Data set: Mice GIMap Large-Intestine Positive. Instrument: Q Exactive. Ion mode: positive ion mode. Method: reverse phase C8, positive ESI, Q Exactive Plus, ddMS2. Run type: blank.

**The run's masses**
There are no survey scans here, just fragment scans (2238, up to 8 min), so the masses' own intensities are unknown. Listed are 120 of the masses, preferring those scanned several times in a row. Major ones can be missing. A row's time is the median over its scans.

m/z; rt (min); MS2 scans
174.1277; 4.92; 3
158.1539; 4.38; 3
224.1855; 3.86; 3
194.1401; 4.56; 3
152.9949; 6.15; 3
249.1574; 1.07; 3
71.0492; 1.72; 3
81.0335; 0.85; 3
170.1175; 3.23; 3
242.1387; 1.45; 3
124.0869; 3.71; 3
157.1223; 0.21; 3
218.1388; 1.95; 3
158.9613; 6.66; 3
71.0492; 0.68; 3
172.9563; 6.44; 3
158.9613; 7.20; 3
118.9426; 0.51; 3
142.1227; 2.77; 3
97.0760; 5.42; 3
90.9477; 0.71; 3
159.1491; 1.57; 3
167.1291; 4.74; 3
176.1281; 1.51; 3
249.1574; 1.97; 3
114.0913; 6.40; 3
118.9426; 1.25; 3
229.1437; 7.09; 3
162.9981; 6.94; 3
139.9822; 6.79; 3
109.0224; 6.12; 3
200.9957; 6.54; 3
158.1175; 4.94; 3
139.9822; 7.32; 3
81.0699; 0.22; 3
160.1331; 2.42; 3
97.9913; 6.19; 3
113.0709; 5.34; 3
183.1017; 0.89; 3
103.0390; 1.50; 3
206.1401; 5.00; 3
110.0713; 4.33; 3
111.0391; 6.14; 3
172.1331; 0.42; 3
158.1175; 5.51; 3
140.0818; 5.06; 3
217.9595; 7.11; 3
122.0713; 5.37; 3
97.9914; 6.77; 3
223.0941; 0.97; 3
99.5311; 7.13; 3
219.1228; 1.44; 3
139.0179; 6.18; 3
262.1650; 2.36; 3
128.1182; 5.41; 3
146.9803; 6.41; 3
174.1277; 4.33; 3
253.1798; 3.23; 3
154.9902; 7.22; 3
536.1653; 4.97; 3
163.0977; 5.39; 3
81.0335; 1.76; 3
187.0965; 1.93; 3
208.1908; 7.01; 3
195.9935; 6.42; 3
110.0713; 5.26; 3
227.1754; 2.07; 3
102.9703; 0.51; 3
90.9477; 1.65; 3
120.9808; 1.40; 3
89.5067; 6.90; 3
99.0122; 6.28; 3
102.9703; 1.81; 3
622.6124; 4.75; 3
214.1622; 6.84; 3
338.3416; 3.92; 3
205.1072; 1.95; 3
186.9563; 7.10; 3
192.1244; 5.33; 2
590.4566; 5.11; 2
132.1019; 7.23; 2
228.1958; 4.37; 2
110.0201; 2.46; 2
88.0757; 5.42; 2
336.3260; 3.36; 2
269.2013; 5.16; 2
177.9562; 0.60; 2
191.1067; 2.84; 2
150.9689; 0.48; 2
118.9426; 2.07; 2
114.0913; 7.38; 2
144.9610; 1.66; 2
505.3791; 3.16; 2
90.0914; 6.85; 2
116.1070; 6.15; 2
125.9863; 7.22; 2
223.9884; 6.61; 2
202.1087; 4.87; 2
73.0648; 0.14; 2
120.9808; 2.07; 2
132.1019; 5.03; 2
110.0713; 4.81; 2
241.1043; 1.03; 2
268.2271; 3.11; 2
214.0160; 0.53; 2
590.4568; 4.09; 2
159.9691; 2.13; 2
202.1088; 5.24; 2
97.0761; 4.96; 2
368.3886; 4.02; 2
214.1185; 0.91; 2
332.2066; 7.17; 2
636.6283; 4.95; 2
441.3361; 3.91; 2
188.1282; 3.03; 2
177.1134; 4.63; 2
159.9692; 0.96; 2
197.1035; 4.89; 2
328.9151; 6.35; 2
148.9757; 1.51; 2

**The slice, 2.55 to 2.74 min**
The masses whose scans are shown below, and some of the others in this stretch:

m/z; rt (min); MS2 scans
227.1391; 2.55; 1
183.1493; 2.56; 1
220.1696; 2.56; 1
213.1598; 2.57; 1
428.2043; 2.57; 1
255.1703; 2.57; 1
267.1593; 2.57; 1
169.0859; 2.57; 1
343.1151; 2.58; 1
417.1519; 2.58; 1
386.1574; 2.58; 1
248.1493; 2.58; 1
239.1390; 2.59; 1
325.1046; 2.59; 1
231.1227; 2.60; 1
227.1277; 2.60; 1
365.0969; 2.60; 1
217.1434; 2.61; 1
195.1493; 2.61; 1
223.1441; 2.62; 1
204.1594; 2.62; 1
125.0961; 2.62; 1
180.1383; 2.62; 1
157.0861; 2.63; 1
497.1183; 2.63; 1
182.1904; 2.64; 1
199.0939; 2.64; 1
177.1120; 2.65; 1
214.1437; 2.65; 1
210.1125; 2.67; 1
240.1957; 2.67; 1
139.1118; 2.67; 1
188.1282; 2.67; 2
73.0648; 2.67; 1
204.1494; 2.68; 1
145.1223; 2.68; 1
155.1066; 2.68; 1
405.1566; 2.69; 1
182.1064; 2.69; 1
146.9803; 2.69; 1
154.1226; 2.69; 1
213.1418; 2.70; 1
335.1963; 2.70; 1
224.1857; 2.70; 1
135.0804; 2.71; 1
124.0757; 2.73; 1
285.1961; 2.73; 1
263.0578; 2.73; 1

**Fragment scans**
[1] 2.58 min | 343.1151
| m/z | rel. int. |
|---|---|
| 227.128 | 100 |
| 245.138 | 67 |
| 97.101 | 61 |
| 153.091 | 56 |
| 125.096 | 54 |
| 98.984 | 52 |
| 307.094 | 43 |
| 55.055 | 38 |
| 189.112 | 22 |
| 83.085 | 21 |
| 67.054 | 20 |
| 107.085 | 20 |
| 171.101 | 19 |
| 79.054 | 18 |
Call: Ion formula probably C12H24O9P+. Likely class: Glycerophospholipids.
Peak assignments: 55.055 C4H7+; 67.054 C5H7+; 79.054 C6H7+; 83.085 C6H11+; 97.101 C7H13+; 98.984 H4O4P+; 107.085 C8H11+; 125.096 C8H13O+; 153.091 C9H13O2+; 171.101 C9H15O3+ (loss of C3H9O6P); 189.112 C9H17O4+ (loss of C3H7O5P); 245.138 C12H21O5+ (loss of H3PO4); 307.094 C12H20O7P+ (loss of 2 H2O)

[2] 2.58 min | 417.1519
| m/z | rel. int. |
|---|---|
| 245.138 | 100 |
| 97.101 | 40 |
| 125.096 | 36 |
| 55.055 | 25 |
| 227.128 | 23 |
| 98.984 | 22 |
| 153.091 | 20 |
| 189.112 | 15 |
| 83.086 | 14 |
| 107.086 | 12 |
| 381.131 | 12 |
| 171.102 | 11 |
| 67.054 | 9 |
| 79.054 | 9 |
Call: Neutral losses: 2 H2O to 381.131. By mass alone: 171.102 C9H15O3+, 153.091 C9H13O2+, 125.096 C8H13O+, 107.086 C8H11+, 97.101 C7H13+, 83.086 C6H11+, 79.054 C6H7+, 67.054 C5H7+, 55.055 C4H7+. Tentative formulas, best first: C15H30O11P+, score 0.35; C20H26NaO8+, score 0.19. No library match.

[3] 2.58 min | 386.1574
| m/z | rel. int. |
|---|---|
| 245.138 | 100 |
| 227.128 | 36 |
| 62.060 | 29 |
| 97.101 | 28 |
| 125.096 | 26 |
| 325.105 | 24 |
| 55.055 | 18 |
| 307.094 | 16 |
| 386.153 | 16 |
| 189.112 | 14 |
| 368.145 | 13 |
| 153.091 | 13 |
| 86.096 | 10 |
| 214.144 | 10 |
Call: Tentatively the lipid LPE 9:1;O2 (C14H28NO9P, [M+H]+).
Peak assignments: 55.055 C4H7+; 62.060 C2H8NO+; 86.096 C5H12N+; 97.101 C7H13+; 125.096 C8H13O+; 153.091 C9H13O2+; 189.112 C9H17O4+ (loss of C5H12NO5P); 214.144 C11H20NO3+ (loss of C3H9O6P); 227.128 C12H19O4+; 245.138 C12H21O5+ (loss of C2H8NO4P); 307.094 C12H20O7P+; 325.105 C12H22O8P+ (loss of C2H7NO); 386.153 precursor

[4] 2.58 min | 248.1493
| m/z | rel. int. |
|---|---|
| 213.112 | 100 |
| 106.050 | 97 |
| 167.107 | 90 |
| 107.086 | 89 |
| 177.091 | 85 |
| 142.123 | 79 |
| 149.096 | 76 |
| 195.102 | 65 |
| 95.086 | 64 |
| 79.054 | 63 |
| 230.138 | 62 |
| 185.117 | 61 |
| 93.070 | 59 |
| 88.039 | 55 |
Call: C11H22NO5+; most likely C11H21NO5 as [M+H]+. No structure assigned.
Peak assignments: 79.054 C6H7+; 88.039 C3H6NO2+ (loss of C8H16O3); 93.070 C7H9+; 95.086 C7H11+ (loss of C4H11NO5); 106.050 C3H8NO3+ (loss of C8H14O2); 107.086 C8H11+; 142.123 C8H16NO+ (loss of C3H6O4); 149.096 C10H13O+; 167.107 C10H15O2+; 177.091 C11H13O2+; 185.117 C10H17O3+ (loss of CH5NO2); 195.102 C11H15O3+ (loss of 2 H2O + NH3); 213.112 C11H17O4+ (loss of H2O + NH3); 230.138 C11H20NO4+ (loss of H2O)

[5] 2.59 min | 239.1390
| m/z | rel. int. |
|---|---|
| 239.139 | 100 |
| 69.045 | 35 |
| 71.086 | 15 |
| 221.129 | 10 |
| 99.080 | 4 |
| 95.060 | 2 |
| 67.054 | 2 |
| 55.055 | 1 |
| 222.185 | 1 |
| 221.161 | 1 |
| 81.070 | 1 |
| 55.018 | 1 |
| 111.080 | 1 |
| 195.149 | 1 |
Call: C12H19N2O3+; most likely C12H18N2O3 as [M+H]+. No structure assigned.
Peak assignments: 67.054 C5H7+ (loss of C7H12N2O3); 69.045 C3H5N2+ (loss of C9H14O3); 71.086 C5H11+ (loss of C7H8N2O3); 95.060 C5H7N2+ (loss of C7H12O3); 99.080 C6H11O+ (loss of C6H8N2O2); 221.129 C12H17N2O2+ (loss of H2O); 239.139 precursor

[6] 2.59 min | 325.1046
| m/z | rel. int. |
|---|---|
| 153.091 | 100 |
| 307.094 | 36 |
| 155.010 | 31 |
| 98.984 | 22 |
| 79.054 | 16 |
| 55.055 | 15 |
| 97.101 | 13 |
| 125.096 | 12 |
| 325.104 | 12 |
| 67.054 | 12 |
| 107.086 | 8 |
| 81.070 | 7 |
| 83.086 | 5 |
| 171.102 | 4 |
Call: Ion formula probably C12H22O8P+. This ion alone may not settle the call.
Peak assignments: 55.055 C4H7+; 67.054 C5H7+; 79.054 C6H7+; 81.070 C6H9+; 83.086 C6H11+; 97.101 C7H13+; 98.984 H4O4P+; 107.086 C8H11+; 125.096 C8H13O+; 153.091 C9H13O2+ (loss of C3H9O6P); 155.010 C3H8O5P+ (loss of C9H14O3); 171.102 C9H15O3+ (loss of C3H7O5P); 307.094 C12H20O7P+ (loss of H2O); 325.104 precursor

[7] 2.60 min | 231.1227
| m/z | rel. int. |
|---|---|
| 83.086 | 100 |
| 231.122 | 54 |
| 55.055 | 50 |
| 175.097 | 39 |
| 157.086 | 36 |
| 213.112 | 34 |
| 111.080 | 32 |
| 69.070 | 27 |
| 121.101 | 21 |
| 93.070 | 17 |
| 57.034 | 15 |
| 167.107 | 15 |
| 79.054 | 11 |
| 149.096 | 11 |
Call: Appears at about the same time as scan 4, and the two masses fit one molecule, C11H21NO5, as [M+H]+ there and [M+H-NH3]+ here. So this ion is probably C11H19O5+.
Peak assignments: 55.055 C4H7+ (loss of C7H12O5); 69.070 C5H9+ (loss of C6H10O5); 79.054 C6H7+ (loss of C5H12O5); 83.086 C6H11+ (loss of C5H8O5); 93.070 C7H9+ (loss of C4H10O5); 111.080 C7H11O+ (loss of C4H8O4); 149.096 C10H13O+; 157.086 C8H13O3+ (loss of C3H6O2); 167.107 C10H15O2+ (loss of CH2O2 + H2O); 175.097 C8H15O4+ (loss of C3H4O); 213.112 C11H17O4+ (loss of H2O); 231.122 precursor

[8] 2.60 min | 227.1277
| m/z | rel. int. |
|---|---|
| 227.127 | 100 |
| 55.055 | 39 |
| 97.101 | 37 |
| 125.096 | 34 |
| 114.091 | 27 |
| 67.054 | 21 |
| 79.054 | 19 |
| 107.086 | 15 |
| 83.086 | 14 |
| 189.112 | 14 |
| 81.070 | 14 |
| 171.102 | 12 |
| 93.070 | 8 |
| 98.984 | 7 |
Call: C12H19O4+; most likely C12H18O4 as [M+H]+. No structure assigned.
Peak assignments: 55.055 C4H7+ (loss of C8H12O4); 67.054 C5H7+ (loss of C7H12O4); 79.054 C6H7+ (loss of C6H12O4); 81.070 C6H9+ (loss of C6H10O4); 83.086 C6H11+ (loss of C6H8O4); 93.070 C7H9+ (loss of C5H10O4); 97.101 C7H13+ (loss of C5H6O4); 107.086 C8H11+ (loss of C4H8O4); 125.096 C8H13O+ (loss of C4H6O3); 171.102 C9H15O3+ (loss of C3H4O); 189.112 C9H17O4+ (loss of C3H2); 227.127 precursor
Chance of each structure for C12H18O4 [M+H]+: C#CCOC(=O)CCCCCCCC(=O)O (in silico), p=15%; not listed, p=85%

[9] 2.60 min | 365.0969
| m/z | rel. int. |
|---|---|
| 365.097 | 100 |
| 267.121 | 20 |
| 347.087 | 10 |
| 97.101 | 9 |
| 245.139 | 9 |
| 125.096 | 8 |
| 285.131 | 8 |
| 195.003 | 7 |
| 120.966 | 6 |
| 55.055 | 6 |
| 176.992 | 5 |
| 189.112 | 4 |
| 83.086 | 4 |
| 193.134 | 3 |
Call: Tentatively the lipid LPA 9:1;O2 (C12H23O9P, [M+Na]+).
Peak assignments: 55.055 C4H7+; 83.086 C6H11+; 97.101 C7H13+; 125.096 C8H13O+; 176.992 C3H7NaO5P+ (loss of C9H16O4); 189.112 C9H17O4+ (loss of C3H6NaO5P); 195.003 C3H9NaO6P+ (loss of C9H14O3); 267.121 C12H20NaO5+ (loss of H3PO4); 285.131 C12H22NaO6+ (loss of HPO3); 347.087 C12H21NaO8P+ (loss of H2O); 365.097 precursor

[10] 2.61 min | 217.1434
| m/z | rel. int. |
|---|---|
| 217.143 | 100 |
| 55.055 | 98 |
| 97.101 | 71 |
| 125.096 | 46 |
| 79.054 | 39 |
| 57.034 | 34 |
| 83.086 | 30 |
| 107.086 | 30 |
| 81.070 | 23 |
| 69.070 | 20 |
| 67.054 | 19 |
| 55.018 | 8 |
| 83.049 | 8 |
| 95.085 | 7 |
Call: Tentatively the lipid MG 8:0;O (C11H22O5, [M+H-H2O]+).
Peak assignments: 55.018 C3H3O+ (loss of C8H18O3); 55.055 C4H7+ (loss of C7H14O4); 57.034 C3H5O+ (loss of C8H16O3); 67.054 C5H7+ (loss of C6H14O4); 69.070 C5H9+ (loss of C6H12O4); 79.054 C6H7+; 81.070 C6H9+ (loss of C5H12O4); 83.049 C5H7O+ (loss of C6H14O3); 83.086 C6H11+ (loss of C5H10O4); 95.085 C7H11+ (loss of C4H10O4); 97.101 C7H13+ (loss of C4H8O4); 107.086 C8H11+; 125.096 C8H13O+ (loss of C3H8O3); 217.143 precursor

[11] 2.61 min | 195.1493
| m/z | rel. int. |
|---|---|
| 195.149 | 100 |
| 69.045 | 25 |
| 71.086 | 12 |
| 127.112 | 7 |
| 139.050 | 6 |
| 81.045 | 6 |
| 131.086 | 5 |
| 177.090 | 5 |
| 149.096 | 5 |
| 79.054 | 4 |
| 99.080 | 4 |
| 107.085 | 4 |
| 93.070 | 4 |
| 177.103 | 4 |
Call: Ion formula probably C11H19N2O+.
Peak assignments: 69.045 C3H5N2+ (loss of C8H14O); 71.086 C5H11+ (loss of C6H8N2O); 79.054 C6H7+ (loss of C5H12N2O); 81.045 C4H5N2+ (loss of C7H14O); 93.070 C7H9+ (loss of C4H10N2O); 99.080 C6H11O+ (loss of C5H8N2); 107.085 C8H11+ (loss of C3H8N2O); 127.112 C8H15O+ (loss of C3H4N2); 131.086 C10H11+; 149.096 C10H13O+ (loss of CH6N2); 195.149 precursor

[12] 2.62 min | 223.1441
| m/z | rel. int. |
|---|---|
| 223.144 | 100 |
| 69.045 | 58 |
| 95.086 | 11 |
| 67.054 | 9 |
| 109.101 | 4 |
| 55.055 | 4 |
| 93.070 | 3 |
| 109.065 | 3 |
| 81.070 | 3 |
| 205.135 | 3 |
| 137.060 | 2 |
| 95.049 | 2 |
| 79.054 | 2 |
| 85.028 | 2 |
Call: The ion is C12H19N2O2+.
Peak assignments: 55.055 C4H7+ (loss of C8H12N2O2); 67.054 C5H7+ (loss of C7H12N2O2); 69.045 C3H5N2+ (loss of C9H14O2); 81.070 C6H9+ (loss of C6H10N2O2); 93.070 C7H9+ (loss of C5H10N2O2); 95.086 C7H11+ (loss of C5H8N2O2); 109.065 C7H9O+ (loss of C5H10N2O); 109.101 C8H13+ (loss of C4H6N2O2); 137.060 C8H9O2+ (loss of C4H10N2); 223.144 precursor

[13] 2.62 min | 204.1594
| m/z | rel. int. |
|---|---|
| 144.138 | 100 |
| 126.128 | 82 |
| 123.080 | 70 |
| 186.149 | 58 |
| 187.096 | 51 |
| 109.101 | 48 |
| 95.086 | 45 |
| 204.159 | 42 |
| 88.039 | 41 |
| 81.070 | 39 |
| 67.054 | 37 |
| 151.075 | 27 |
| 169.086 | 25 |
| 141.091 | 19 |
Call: C10H22NO3+; most likely C10H21NO3 as [M+H]+. No structure assigned.
Peak assignments: 67.054 C5H7+; 81.070 C6H9+; 88.039 C3H6NO2+ (loss of C7H16O); 95.086 C7H11+; 109.101 C8H13+; 123.080 C8H11O+; 126.128 C8H16N+ (loss of C2H6O3); 141.091 C8H13O2+; 144.138 C8H18NO+ (loss of C2H4O2); 186.149 C10H20NO2+ (loss of H2O); 204.159 precursor
Chance of each structure for C10H21NO3 [M+H]+: CCCCCCC(O)C(N)CC(=O)O (in silico), p=8%; CCCCCC(O)CC(N)CC(=O)O (in silico), p=7%; not listed, p=85%

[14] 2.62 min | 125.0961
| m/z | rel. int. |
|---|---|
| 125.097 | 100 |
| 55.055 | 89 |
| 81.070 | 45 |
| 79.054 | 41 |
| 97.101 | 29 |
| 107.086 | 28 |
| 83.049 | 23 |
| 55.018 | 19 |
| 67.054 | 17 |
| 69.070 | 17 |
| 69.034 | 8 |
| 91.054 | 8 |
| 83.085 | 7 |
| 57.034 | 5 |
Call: The ion is C8H13O+. May be an in-source fragment.
Peak assignments: 55.018 C3H3O+ (loss of C5H10); 55.055 C4H7+ (loss of C4H6O); 57.034 C3H5O+ (loss of C5H8); 67.054 C5H7+ (loss of C3H6O); 69.034 C4H5O+ (loss of C4H8); 69.070 C5H9+ (loss of C3H4O); 79.054 C6H7+ (loss of C2H6O); 81.070 C6H9+ (loss of C2H4O); 83.049 C5H7O+ (loss of C3H6); 83.085 C6H11+ (loss of C2H2O); 91.054 C7H7+; 97.101 C7H13+ (loss of CO); 107.086 C8H11+ (loss of H2O); 125.097 precursor

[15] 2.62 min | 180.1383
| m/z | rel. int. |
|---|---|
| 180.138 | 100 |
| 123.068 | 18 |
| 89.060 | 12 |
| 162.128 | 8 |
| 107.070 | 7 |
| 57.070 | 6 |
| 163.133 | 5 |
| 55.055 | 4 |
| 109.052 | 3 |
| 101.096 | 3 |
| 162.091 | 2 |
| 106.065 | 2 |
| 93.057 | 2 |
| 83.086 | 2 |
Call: The ion is C11H18NO+.
Peak assignments: 55.055 C4H7+ (loss of C7H11NO); 57.070 C4H9+ (loss of C7H9NO); 83.086 C6H11+ (loss of C5H7NO); 93.057 C6H7N+•; 101.096 C6H13O+ (loss of C5H5N); 106.065 C7H8N+ (loss of C4H10O); 109.052 C6H7NO+•; 123.068 C7H9NO+•; 162.128 C11H16N+ (loss of H2O); 180.138 precursor

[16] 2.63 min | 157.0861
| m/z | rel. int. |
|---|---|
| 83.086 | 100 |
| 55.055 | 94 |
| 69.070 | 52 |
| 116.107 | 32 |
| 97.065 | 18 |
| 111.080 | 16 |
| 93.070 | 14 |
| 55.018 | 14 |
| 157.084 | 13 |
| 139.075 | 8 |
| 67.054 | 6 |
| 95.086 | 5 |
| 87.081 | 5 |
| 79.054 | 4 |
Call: The ion is C8H13O3+.
Peak assignments: 55.018 C3H3O+ (loss of C5H10O2); 55.055 C4H7+ (loss of C4H6O3); 67.054 C5H7+ (loss of C3H6O3); 69.070 C5H9+ (loss of C3H4O3); 79.054 C6H7+ (loss of C2H6O3); 83.086 C6H11+ (loss of C2H2O3); 87.081 C5H11O+ (loss of C3H2O2); 93.070 C7H9+ (loss of CH2O2 + H2O); 95.086 C7H11+ (loss of CH2O3); 97.065 C6H9O+ (loss of C2H4O2); 111.080 C7H11O+ (loss of CH2O2); 139.075 C8H11O2+ (loss of H2O); 157.084 precursor

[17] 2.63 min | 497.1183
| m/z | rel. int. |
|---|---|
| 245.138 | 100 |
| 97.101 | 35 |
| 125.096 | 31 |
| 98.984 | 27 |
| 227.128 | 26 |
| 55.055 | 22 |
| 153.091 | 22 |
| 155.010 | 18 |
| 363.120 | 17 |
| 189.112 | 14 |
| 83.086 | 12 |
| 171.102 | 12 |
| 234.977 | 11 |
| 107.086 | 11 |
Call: By mass alone: 171.102 C9H15O3+, 153.091 C9H13O2+, 125.096 C8H13O+, 107.086 C8H11+, 97.101 C7H13+, 83.086 C6H11+, 55.055 C4H7+. Tentative formulas, best first: C21H27ClNaO10+, score 0.19. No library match.

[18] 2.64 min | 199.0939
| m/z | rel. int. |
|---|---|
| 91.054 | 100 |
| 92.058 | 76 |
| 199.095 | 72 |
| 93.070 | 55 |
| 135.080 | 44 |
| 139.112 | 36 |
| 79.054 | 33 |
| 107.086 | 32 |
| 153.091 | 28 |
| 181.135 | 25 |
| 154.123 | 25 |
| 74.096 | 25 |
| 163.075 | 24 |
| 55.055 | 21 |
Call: C8H16NaO4+; most likely C8H16O4 as [M+Na]+. No structure assigned. This ion alone may not settle the call.
Peak assignments: 55.055 C4H7+ (loss of C4H9NaO4); 79.054 C6H7+; 91.054 C7H7+; 93.070 C7H9+; 107.086 C8H11+; 199.095 precursor

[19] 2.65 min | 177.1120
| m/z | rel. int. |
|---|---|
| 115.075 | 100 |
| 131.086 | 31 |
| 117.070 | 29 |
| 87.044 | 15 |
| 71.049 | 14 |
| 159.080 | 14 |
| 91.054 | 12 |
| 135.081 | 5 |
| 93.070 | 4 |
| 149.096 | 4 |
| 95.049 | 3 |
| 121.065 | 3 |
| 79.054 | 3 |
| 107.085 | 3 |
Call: Elutes with scan 18, and together they fit one molecule, C8H16O4, as [M+Na]+ there and [M+H]+ here. The ion is then C8H17O4+.
Peak assignments: 71.049 C4H7O+ (loss of C4H10O3); 87.044 C4H7O2+ (loss of C4H10O2); 91.054 C7H7+; 93.070 C7H9+; 115.075 C6H11O2+ (loss of C2H6O2)

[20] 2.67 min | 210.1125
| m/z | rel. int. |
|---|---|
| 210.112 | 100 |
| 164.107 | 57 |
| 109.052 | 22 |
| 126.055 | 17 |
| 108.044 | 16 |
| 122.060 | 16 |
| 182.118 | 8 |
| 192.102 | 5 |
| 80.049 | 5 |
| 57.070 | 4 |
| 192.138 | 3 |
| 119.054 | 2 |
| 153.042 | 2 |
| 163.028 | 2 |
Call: C11H16NO3+; most likely C11H15NO3 as [M+H]+. No structure assigned.
Peak assignments: 57.070 C4H9+ (loss of C7H7NO3); 80.049 C5H6N+ (loss of C6H10O3); 108.044 C6H6NO+ (loss of C5H10O2); 109.052 C6H7NO+•; 122.060 C7H8NO+ (loss of C4H8O2); 126.055 C6H8NO2+ (loss of C5H8O); 164.107 C10H14NO+ (loss of CH2O2); 182.118 C10H16NO2+ (loss of CO); 192.102 C11H14NO2+ (loss of H2O); 210.112 precursor
Chance of each structure for C11H15NO3 [M+H]+: 4-oxo-3-pentyl-1H-pyridine-2-carboxylic acid, CCCCCc1c(C(=O)O)[nH]ccc1=O, p=8%; 4-oxo-2-pentyl-3H-pyridine-3-carboxylic acid, CCCCCC1=NC=CC(=O)C1C(=O)O, p=4%; not listed, p=88%

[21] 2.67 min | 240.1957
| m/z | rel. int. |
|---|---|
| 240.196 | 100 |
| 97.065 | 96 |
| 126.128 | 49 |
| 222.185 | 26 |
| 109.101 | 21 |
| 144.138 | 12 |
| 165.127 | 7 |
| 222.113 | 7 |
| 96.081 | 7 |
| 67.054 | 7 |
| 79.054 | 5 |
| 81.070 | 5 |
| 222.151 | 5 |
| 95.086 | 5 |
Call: C14H26NO2+; most likely C14H25NO2 as [M+H]+. No structure assigned.
Peak assignments: 67.054 C5H7+ (loss of C9H19NO2); 79.054 C6H7+ (loss of C8H19NO2); 81.070 C6H9+ (loss of C8H17NO2); 95.086 C7H11+ (loss of C7H15NO2); 96.081 C6H10N+ (loss of C8H16O2); 97.065 C6H9O+ (loss of C8H17NO); 109.101 C8H13+ (loss of C6H13NO2); 126.128 C8H16N+ (loss of C6H10O2); 144.138 C8H18NO+ (loss of C6H8O); 165.127 C11H17O+ (loss of C3H9NO); 222.185 C14H24NO+ (loss of H2O); 240.196 precursor

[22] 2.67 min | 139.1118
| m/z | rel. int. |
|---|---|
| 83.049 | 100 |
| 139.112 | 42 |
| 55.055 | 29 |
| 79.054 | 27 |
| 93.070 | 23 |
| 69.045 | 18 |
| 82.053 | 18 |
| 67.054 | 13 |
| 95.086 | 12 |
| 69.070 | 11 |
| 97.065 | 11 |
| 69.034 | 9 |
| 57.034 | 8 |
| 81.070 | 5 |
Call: The ion is C9H15O+.
Peak assignments: 55.055 C4H7+ (loss of C5H8O); 57.034 C3H5O+ (loss of C6H10); 67.054 C5H7+ (loss of C4H8O); 69.034 C4H5O+ (loss of C5H10); 69.070 C5H9+ (loss of C4H6O); 79.054 C6H7+ (loss of C3H8O); 81.070 C6H9+ (loss of C3H6O); 83.049 C5H7O+ (loss of C4H8); 93.070 C7H9+ (loss of C2H6O); 95.086 C7H11+ (loss of C2H4O); 97.065 C6H9O+ (loss of C3H6); 139.112 precursor

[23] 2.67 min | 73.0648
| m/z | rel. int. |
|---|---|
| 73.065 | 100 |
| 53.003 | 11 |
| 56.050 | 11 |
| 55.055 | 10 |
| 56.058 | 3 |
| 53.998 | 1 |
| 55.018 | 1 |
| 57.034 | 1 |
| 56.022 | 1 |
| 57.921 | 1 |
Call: The ion is C4H9O+. May be an in-source fragment.

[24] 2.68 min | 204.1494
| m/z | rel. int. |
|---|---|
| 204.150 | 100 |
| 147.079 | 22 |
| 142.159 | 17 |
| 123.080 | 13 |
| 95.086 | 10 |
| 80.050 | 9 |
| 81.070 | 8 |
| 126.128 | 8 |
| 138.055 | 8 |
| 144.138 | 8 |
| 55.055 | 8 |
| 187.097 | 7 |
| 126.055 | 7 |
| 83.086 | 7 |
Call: By mass alone: 142.159 C9H20N+, 126.128 C8H16N+, 95.086 C7H11+, 83.086 C6H11+, 81.070 C6H9+, 80.050 C5H6N+, 55.055 C4H7+. No formula scored well. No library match.

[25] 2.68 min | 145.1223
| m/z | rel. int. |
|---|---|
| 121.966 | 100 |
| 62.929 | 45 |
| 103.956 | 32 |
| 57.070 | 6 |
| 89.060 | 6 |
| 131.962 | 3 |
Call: The ion is C8H17O2+. May be an in-source fragment. Much of the strong signal is not assigned to this ion.

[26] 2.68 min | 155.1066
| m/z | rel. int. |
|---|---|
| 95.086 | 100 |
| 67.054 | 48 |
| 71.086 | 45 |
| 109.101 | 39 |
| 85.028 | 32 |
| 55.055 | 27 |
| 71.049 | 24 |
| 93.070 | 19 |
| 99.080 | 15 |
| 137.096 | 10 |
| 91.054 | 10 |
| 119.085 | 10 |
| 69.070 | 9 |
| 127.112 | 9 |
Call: The ion is C9H15O2+.
Peak assignments: 55.055 C4H7+ (loss of C5H8O2); 67.054 C5H7+ (loss of C4H8O2); 69.070 C5H9+ (loss of C4H6O2); 71.049 C4H7O+ (loss of C5H8O); 71.086 C5H11+ (loss of C4H4O2); 85.028 C4H5O2+ (loss of C5H10); 91.054 C7H7+; 93.070 C7H9+ (loss of C2H6O2); 95.086 C7H11+ (loss of C2H4O2); 99.080 C6H11O+ (loss of C3H4O); 109.101 C8H13+ (loss of CH2O2); 119.085 C9H11+ (loss of 2 H2O); 127.112 C8H15O+ (loss of CO); 137.096 C9H13O+ (loss of H2O)
Chance of each structure: 5-pentyl-3H-furan-2-one, CCCCCC1=CCC(=O)O1 as [M+H]+, p=10%; 4-oxononanoic acid, CCCCCC(=O)CCC(=O)O as [M+H-H2O]+, p=6%; not listed, p=84%

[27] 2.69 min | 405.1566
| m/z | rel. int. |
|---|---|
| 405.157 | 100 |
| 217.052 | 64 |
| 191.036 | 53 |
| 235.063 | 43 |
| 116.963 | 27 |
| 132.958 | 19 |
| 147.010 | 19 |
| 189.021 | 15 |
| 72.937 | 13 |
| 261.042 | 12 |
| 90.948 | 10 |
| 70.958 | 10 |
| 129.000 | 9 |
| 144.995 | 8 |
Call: Reads as iron adduct ion (FeC17H33O7+).

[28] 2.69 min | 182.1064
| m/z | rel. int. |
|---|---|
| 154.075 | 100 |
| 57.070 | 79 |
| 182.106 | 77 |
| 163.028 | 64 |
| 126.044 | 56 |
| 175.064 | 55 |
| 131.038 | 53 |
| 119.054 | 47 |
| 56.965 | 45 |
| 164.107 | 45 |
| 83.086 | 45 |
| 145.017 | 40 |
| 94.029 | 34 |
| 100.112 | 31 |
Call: Neutral losses: C2H4 to 154.075, C4H8 to 126.044. By mass alone: 100.112 C6H14N+, 57.070 C4H9+. No formula scored well. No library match.

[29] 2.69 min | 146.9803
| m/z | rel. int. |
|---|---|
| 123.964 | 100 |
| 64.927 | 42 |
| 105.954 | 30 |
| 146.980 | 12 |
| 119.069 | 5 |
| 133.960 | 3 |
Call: Reads as inorganic or metal-containing ion.

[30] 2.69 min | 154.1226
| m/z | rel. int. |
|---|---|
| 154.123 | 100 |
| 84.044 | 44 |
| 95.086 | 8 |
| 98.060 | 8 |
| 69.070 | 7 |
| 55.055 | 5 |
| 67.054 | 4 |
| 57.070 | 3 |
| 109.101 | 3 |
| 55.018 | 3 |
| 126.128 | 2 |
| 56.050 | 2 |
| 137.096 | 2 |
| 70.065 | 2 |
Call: The ion is C9H16NO+.
Peak assignments: 55.018 C3H3O+ (loss of C6H13N); 55.055 C4H7+ (loss of C5H9NO); 56.050 C3H6N+ (loss of C6H10O); 57.070 C4H9+ (loss of C5H7NO); 67.054 C5H7+ (loss of C4H9NO); 69.070 C5H9+ (loss of C4H7NO); 84.044 C4H6NO+ (loss of C5H10); 95.086 C7H11+ (loss of C2H5NO); 98.060 C5H8NO+ (loss of C4H8); 109.101 C8H13+ (loss of CH3NO); 126.128 C8H16N+ (loss of CO); 154.123 precursor

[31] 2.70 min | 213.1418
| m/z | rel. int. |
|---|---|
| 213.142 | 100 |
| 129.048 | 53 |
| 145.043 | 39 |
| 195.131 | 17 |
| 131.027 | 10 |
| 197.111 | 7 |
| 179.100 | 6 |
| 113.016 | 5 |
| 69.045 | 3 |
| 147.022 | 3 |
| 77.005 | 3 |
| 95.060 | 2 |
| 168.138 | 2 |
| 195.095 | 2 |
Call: Neutral losses: H2O to 195.131. By mass alone: 69.045 C3H5N2+. No formula scored well. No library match.

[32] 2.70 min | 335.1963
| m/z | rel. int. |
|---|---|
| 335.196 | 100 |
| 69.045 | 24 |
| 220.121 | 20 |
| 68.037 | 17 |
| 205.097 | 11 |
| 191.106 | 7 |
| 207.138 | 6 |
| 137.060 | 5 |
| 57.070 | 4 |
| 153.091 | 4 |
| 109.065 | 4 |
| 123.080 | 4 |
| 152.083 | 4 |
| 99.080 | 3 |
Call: Tentative formulas, best first: C18H27N2O4+, score 0.72. Top candidate: [M+H]+ of C18H26N2O4. Assuming C18H27N2O4+: assigned product ions: 207.138 C13H19O2+, 205.097 C11H13N2O2+, 191.106 C12H15O2+, 153.091 C9H13O2+, 137.060 C8H9O2+, 123.080 C8H11O+, 109.065 C7H9O+, 99.080 C6H11O+, 69.045 C3H5N2+, 57.070 C4H9+. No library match.

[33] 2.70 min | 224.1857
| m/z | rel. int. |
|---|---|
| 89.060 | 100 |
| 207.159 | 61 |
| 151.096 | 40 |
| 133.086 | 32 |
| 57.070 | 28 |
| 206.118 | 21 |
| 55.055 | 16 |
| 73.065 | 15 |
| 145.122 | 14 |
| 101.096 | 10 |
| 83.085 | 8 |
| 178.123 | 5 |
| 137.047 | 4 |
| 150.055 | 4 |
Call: C10H22O4, seen as [M+NH4]+; assigned to Triethylene glycol monobutyl ether, CCCCOCCOCCOCCO.
Peak assignments: 55.055 C4H7+; 57.070 C4H9+ (*CCCC); 73.065 C4H9O+ (*OCCCC); 83.085 C6H11+; 89.060 C4H9O2+ (*CCOCCO); 101.096 C6H13O+ (*CCOCCCC); 145.122 C8H17O2+ (*CCOCCOCCCC); 151.096 C6H15O4+ (*OCCOCCOCCO); 207.159 C10H23O4+ (loss of NH3)
Chance of each structure for C10H22O4 [M+NH4]+: Triethylene glycol monobutyl ether, CCCCOCCOCCOCCO, p=93%; not listed, p=7%

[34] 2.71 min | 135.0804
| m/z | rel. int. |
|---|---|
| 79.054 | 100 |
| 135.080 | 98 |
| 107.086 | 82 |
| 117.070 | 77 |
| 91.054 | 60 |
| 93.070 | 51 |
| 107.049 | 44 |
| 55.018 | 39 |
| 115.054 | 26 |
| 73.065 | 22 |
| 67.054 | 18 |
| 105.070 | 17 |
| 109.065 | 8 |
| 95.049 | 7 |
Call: The ion is C9H11O+.
Peak assignments: 55.018 C3H3O+ (loss of C6H8); 67.054 C5H7+ (loss of C4H4O); 79.054 C6H7+ (loss of C3H4O); 91.054 C7H7+ (loss of C2H4O); 93.070 C7H9+ (loss of C2H2O); 95.049 C6H7O+ (loss of C3H4); 105.070 C8H9+ (loss of CH2O); 107.049 C7H7O+ (loss of C2H4); 107.086 C8H11+ (loss of CO); 109.065 C7H9O+ (loss of C2H2); 117.070 C9H9+ (loss of H2O); 135.080 precursor

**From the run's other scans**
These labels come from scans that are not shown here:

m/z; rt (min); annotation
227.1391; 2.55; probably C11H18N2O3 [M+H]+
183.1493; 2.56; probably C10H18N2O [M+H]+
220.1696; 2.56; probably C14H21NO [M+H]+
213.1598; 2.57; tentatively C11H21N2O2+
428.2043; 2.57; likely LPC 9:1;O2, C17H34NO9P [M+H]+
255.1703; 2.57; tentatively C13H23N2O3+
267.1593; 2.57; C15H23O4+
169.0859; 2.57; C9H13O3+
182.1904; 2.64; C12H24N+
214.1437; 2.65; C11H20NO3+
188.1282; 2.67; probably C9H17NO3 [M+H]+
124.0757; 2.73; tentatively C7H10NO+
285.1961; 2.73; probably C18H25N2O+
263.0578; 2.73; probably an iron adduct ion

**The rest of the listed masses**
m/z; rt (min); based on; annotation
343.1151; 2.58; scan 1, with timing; probably [M+H]+ of the molecule that gives 365.0969 (tentatively LPA 9:1;O2)
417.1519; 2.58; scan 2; unknown
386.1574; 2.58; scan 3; tentatively LPE 9:1;O2, C14H28NO9P [M+H]+
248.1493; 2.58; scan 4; probably C11H21NO5 [M+H]+
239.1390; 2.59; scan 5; probably C12H18N2O3 [M+H]+
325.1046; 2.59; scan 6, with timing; probably [M+H-H2O]+ of the molecule that gives 365.0969 (tentatively LPA 9:1;O2)
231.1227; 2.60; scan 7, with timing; probably [M+H-NH3]+ of the molecule that gives 248.1493 (C11H21NO5)
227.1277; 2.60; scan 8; probably C12H18O4 [M+H]+
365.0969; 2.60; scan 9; tentatively LPA 9:1;O2, C12H23O9P [M+Na]+
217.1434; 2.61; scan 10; tentatively MG 8:0;O, C11H22O5 [M+H-H2O]+
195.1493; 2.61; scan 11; tentatively C11H19N2O+
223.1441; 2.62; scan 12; C12H19N2O2+
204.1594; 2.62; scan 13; probably C10H21NO3 [M+H]+
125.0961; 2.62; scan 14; C8H13O+
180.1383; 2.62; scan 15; C11H18NO+
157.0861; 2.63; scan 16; C8H13O3+
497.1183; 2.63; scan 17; unknown
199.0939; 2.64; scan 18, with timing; probably [M+Na]+ of the molecule that gives 177.1120 (C8H16O4)
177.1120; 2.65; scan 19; probably C8H16O4 [M+H]+
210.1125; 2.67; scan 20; probably C11H15NO3 [M+H]+
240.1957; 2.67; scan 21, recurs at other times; probably C14H25NO2 [M+H]+ (perhaps background, or a peak's tail)
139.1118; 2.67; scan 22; C9H15O+
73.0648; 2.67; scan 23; probably C4H9O+
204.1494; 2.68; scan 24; unknown
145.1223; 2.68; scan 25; probably C8H17O2+ (the spectrum may be mixed)
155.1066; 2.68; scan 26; C9H15O2+
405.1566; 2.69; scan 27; probably an iron adduct ion
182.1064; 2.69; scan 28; unknown
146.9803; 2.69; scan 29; probably an inorganic or metal-containing ion
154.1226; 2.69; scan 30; C9H16NO+
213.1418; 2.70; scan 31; unknown
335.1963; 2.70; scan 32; unknown
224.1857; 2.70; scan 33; Triethylene glycol monobutyl ether, C10H22O4 [M+NH4]+, usually a lab contaminant
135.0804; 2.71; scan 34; C9H11O+

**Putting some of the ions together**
- At 2.58 min, 2 masses probably come from one molecule, C11H21NO5: 248.1493 [M+H]+ and 231.1227 [M+H-NH3]+.
- At 2.60 min, 3 masses probably come from one molecule, tentatively LPA 9:1;O2 (C12H23O9P): 365.0969 [M+Na]+, 343.1151 [M+H]+ and 325.1046 [M+H-H2O]+.
- At 2.65 min, 2 masses probably come from one molecule, C8H16O4: 177.1120 [M+H]+ and 199.0939 [M+Na]+.